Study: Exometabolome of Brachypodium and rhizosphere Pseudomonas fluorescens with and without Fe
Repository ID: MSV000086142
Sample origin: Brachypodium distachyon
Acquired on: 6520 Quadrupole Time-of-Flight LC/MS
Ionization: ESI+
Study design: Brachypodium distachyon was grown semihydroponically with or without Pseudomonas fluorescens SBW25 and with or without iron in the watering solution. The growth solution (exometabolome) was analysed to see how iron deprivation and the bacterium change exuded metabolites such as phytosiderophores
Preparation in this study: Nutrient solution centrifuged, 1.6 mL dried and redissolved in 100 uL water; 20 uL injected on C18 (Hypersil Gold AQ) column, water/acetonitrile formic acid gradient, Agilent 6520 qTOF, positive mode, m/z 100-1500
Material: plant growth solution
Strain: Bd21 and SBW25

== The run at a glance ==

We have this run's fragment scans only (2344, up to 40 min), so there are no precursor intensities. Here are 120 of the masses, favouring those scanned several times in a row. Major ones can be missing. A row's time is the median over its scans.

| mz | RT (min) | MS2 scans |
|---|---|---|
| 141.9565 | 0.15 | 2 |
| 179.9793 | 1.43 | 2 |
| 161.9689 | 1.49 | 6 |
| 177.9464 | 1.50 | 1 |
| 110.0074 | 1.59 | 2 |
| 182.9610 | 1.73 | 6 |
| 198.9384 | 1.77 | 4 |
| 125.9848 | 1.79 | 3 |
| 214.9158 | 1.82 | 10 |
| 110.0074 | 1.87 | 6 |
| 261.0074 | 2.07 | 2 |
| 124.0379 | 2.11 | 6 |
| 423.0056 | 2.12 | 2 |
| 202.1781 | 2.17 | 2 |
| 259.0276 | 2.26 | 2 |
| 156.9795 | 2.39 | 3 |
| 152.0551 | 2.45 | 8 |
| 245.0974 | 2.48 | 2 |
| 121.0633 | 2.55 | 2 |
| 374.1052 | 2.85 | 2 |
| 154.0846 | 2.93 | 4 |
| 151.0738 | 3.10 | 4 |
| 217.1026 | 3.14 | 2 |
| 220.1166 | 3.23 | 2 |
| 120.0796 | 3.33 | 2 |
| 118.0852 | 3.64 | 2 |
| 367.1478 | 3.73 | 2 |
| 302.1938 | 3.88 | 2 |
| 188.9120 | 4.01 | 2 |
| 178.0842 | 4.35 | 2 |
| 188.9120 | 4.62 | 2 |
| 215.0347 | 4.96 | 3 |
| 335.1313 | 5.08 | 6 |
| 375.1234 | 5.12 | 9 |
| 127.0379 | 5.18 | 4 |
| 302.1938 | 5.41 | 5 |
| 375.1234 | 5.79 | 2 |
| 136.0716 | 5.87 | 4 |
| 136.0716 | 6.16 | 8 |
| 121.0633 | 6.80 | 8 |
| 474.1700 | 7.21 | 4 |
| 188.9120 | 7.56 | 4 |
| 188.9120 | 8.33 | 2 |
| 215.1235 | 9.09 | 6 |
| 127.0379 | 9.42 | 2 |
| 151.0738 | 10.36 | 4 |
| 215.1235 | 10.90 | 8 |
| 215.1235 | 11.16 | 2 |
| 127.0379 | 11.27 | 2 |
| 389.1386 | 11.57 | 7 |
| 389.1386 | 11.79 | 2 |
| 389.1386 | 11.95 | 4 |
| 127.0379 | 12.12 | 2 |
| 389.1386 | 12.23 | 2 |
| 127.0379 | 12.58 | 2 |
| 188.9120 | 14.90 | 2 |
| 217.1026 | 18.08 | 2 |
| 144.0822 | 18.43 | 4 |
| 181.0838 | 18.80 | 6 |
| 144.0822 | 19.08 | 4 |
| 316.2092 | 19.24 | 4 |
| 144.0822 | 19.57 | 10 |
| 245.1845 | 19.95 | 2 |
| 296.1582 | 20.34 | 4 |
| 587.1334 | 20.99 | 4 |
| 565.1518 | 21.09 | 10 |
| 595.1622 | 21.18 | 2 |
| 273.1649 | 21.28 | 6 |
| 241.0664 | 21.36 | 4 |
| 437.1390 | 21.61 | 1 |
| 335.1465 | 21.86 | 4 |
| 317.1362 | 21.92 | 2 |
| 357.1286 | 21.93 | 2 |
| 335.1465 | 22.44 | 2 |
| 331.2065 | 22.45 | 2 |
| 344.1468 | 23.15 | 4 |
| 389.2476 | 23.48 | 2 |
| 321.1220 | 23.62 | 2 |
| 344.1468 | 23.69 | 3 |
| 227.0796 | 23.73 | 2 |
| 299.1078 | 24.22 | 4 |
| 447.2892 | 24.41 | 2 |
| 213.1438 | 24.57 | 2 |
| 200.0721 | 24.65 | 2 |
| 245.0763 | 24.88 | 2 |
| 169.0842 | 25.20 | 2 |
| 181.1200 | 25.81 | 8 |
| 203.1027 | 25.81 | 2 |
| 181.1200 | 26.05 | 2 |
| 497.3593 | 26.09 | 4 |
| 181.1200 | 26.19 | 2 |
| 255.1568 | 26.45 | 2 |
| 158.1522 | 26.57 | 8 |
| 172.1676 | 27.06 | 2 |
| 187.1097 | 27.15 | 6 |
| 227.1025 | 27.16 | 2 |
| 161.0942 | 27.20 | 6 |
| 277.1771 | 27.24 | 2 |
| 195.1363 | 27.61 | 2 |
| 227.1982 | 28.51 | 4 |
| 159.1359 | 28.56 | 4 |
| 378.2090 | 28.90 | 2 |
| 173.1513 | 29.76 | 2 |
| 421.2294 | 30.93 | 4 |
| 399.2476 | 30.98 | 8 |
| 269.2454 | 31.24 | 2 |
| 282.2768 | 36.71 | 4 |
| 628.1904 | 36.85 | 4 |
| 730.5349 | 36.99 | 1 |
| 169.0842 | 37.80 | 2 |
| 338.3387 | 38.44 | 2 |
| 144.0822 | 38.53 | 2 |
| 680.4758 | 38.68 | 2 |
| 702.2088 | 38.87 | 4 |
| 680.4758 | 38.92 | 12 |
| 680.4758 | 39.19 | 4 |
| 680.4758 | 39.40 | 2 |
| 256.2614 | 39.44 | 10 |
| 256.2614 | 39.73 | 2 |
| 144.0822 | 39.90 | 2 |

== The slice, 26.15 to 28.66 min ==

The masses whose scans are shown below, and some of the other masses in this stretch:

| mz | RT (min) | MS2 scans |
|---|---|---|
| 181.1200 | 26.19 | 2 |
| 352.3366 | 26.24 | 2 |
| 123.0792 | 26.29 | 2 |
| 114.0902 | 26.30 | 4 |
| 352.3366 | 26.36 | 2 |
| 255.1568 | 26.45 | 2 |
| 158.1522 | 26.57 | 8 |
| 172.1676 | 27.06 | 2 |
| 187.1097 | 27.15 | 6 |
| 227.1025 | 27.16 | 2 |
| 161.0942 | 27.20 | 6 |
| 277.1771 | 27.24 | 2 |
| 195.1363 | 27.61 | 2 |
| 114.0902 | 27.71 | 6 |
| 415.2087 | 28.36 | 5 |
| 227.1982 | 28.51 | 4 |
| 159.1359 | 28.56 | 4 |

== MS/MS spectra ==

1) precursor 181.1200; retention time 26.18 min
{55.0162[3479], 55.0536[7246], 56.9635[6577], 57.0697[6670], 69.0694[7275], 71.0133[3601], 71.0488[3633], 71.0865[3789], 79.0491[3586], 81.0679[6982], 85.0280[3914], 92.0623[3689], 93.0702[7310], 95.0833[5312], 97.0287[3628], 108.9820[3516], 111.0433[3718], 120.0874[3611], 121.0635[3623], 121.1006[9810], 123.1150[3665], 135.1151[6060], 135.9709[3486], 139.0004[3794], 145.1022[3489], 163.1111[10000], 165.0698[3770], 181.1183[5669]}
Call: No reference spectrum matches. No confident formula. Neutral losses: CH2O2 to 135.1151. Small ions: 163.1111 C11H15O+, 135.1151 C10H15+, 121.1006 C9H13+, 85.0280 C4H5O2+, 69.0694 C5H9+, 57.0697 C4H9+, 55.0536 C4H7+.

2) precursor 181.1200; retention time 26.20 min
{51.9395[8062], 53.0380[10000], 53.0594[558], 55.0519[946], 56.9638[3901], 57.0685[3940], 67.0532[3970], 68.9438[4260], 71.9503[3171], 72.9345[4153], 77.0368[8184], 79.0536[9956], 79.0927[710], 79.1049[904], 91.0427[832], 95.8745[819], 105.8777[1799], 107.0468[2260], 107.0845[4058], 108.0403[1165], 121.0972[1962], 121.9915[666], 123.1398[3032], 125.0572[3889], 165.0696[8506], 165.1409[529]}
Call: Tentative composition C11H17O2+. Some main peaks are unassigned, so the spectrum may be mixed.

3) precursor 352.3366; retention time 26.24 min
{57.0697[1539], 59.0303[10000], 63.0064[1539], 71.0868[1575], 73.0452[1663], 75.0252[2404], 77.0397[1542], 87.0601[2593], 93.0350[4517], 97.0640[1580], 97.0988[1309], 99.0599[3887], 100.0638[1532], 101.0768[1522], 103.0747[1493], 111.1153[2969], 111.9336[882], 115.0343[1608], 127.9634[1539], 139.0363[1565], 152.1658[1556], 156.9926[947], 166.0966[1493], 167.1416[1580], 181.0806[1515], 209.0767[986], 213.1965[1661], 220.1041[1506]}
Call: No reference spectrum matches. No confident formula. Small ions: 111.1153 C8H15+, 57.0697 C4H9+.

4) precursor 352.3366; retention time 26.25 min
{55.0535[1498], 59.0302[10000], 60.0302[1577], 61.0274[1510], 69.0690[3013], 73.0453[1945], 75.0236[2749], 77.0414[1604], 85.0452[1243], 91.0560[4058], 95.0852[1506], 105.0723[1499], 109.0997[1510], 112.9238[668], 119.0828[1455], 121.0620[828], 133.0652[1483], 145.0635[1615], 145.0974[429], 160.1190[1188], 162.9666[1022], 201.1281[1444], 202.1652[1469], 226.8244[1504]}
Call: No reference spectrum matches. No confident formula. Small ions: 109.0997 C8H13+, 95.0852 C7H11+, 69.0690 C5H9+, 61.0274 C2H5O2+, 55.0535 C4H7+.

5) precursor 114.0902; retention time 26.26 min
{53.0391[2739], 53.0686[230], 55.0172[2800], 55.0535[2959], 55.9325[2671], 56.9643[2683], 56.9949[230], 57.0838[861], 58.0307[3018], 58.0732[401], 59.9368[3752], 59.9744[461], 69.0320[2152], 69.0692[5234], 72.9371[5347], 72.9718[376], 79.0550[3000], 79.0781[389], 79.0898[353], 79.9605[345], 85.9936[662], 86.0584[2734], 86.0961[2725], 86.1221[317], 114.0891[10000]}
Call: Ion C6H12NO+, likely [M+H]+ of C6H11NO; structure open.

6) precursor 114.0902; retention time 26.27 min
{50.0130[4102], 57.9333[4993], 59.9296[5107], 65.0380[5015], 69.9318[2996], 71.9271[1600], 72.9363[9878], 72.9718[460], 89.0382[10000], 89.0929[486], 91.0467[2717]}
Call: Tentative composition C6H12NO+. Some main peaks are unassigned, so the spectrum may be mixed.

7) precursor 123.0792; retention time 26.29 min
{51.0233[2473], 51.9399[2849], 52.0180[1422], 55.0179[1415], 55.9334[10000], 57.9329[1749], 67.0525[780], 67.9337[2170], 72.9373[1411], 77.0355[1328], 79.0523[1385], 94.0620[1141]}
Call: Tentative composition C8H11O+. This scan alone may not settle the call. Some main peaks are unassigned, so the spectrum may be mixed.

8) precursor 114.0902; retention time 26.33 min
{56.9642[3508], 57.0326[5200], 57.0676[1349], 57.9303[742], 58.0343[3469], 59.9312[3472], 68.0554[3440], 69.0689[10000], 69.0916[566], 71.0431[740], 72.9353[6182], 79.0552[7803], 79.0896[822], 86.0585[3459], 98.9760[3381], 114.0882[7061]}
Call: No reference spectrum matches. No confident formula. Neutral losses: C2H4 to 86.0585, CH3NO to 69.0689. Small ions: 86.0585 C4H8NO+, 69.0689 C5H9+, 57.0326 C3H5O+.

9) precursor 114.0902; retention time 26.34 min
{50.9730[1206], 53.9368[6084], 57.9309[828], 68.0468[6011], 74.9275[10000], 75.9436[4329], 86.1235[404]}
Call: Tentative composition C6H12NO+. Some main peaks are unassigned, so the spectrum may be mixed.

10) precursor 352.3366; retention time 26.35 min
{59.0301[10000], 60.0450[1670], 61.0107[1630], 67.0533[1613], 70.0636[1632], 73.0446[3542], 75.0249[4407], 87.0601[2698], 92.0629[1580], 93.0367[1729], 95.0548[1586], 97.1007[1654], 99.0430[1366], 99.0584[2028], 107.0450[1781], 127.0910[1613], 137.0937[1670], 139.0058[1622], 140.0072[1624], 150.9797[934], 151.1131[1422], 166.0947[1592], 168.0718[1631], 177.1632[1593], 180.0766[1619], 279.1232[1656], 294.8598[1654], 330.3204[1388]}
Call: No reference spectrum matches. No confident formula. Small ions: 97.1007 C7H13+, 70.0636 C4H8N+, 67.0533 C5H7+. Possible markers: 70.0636 (proline immonium).

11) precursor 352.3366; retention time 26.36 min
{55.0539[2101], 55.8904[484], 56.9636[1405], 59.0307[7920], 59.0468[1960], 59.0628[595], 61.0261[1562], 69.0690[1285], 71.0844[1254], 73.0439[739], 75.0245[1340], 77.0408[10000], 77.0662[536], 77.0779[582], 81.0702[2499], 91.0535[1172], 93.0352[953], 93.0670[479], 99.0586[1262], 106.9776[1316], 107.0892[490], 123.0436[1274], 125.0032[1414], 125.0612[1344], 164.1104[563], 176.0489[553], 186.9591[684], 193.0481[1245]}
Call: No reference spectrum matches. No confident formula. Small ions: 123.0436 C7H7O2+, 91.0535 C7H7+, 81.0702 C6H9+, 71.0844 C5H11+, 69.0690 C5H9+, 55.0539 C4H7+.

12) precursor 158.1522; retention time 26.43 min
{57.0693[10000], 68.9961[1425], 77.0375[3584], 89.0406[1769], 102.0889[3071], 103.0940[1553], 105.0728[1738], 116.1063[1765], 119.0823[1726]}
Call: Tentative composition C9H20NO+.

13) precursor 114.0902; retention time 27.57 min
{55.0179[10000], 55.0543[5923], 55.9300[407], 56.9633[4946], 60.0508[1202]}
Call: Composition C6H12NO+; not identified further.
Peak formulas, by exact mass: 55.0179 = C3H3O+ loss of C3H9N; 55.0543 = C4H7+ loss of C2H5NO

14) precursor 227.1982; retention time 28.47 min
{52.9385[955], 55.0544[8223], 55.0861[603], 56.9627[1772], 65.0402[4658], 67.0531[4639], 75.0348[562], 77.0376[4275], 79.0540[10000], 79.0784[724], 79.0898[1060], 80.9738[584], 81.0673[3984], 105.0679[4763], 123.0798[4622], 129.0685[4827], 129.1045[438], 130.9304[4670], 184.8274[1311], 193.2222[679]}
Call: Tentative composition C14H27O2+.
Candidates for C14H26O2 [M+H]+, with the chance of each: 0.23 1,1-Diethoxy-3,7-dimethyl-2,6-octadiene, CCOC(C=C(C)CCC=C(C)C)OCC; 0.14 Acetaldehyde di-cis-3-hexenyl acetal, CCC=CCCOC(C)OCCC=CCC; 0.05 1-(1-hydroxycycloheptyl)cycloheptan-1-ol, OC1(C2(O)CCCCCC2)CCCCCC1; 0.58 none of these
Peak formulas, by exact mass: 55.0544 = C4H7+ loss of C10H20O2; 67.0531 = C5H7+ loss of C9H20O2; 77.0376 = C6H5+; 79.0540 = C6H7+; 123.0798 = C8H11O+

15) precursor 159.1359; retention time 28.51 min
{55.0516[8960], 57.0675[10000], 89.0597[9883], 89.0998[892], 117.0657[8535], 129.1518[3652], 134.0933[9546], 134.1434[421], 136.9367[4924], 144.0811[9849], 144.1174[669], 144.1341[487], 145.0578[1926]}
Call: Tentative composition C9H19O2+. This scan alone may not settle the call. Some main peaks are unassigned, so the spectrum may be mixed.

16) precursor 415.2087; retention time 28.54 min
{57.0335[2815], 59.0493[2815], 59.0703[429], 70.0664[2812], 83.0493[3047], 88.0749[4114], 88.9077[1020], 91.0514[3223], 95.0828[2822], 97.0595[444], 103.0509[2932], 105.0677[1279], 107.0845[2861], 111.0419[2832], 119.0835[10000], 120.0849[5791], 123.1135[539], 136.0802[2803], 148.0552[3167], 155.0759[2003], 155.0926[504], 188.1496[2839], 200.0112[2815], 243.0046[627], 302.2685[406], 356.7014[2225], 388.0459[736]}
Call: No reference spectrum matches. No confident formula. Small ions: 107.0845 C8H11+, 88.0749 C4H10NO+, 83.0493 C5H7O+, 59.0493 C3H7O+, 57.0335 C3H5O+.

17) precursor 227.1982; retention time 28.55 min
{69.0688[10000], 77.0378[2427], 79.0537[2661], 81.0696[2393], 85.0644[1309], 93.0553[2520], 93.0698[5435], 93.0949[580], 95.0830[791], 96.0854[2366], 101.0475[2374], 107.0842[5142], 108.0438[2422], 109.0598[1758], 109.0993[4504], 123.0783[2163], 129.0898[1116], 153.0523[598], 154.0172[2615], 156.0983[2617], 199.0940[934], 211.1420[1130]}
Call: Ion C14H27O2+, likely [M+H]+ of C14H26O2; structure open.
Candidates for C14H26O2 [M+H]+, with the chance of each: 0.31 1,1-Diethoxy-3,7-dimethyl-2,6-octadiene, CCOC(C=C(C)CCC=C(C)C)OCC; 0.23 2,4,7,9-Tetramethyl-5-decyne-4,7-diol, CC(C)CC(C)(O)C#CC(C)(O)CC(C)C; 0.06 8E-Dodecenyl acetate, CCCC=CCCCCCCCOC(C)=O; 0.40 none of these
Peak formulas, by exact mass: 69.0688 = C5H9+ loss of C9H18O2; 77.0378 = C6H5+; 79.0537 = C6H7+; 81.0696 = C6H9+ loss of C8H18O2; 85.0644 = C5H9O+ loss of C9H18O; 93.0698 = C7H9+; 107.0842 = C8H11+; 109.0993 = C8H13+ loss of C6H14O2; 129.0898 = C7H13O2+ loss of C7H14

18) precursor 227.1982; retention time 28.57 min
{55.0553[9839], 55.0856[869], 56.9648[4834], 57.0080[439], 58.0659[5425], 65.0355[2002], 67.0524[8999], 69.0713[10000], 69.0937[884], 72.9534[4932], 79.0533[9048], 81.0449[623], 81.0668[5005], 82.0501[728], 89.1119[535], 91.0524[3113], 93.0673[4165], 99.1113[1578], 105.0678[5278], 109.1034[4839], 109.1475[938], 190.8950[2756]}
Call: Composition C14H27O2+; not identified further. This scan alone may not settle the call. Some main peaks are unassigned, so the spectrum may be mixed.

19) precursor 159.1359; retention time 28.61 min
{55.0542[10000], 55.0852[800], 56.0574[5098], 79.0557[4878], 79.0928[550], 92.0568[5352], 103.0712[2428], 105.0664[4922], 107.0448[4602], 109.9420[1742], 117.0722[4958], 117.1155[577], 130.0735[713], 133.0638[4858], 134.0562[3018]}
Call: Tentative composition C9H19O2+. This scan alone may not settle the call. Some main peaks are unassigned, so the spectrum may be mixed.

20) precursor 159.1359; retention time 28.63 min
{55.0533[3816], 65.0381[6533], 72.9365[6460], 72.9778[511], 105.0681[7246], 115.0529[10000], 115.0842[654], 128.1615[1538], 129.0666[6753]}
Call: Tentative composition C9H19O2+. This scan alone may not settle the call. Some main peaks are unassigned, so the spectrum may be mixed.

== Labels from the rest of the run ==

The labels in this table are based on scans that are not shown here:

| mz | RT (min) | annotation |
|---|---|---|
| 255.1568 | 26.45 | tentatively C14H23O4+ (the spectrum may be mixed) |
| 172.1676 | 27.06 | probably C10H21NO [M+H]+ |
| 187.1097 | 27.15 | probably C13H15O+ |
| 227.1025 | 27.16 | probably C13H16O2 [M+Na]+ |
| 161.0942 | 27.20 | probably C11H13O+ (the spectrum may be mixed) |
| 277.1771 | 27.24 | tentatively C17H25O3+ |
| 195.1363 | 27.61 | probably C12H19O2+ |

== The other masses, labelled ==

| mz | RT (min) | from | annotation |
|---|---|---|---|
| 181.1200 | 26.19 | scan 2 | tentatively C11H17O2+ (the spectrum may be mixed) |
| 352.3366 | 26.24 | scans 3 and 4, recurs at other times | unknown (perhaps background, or a peak's tail) |
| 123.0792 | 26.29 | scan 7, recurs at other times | tentatively C8H11O+ (the spectrum may be mixed) (perhaps background, or a peak's tail) |
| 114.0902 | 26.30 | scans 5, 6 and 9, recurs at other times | probably C6H11NO [M+H]+ (perhaps background, or a peak's tail) |
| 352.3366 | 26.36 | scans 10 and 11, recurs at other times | unknown (perhaps background, or a peak's tail) |
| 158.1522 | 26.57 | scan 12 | tentatively C9H20NO+ |
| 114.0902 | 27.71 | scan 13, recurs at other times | C6H12NO+ (perhaps background, or a peak's tail) |
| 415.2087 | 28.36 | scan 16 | unknown |
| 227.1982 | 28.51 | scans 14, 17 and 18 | probably C14H26O2 [M+H]+ |
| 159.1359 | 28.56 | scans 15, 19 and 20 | tentatively C9H19O2+ (the spectrum may be mixed) |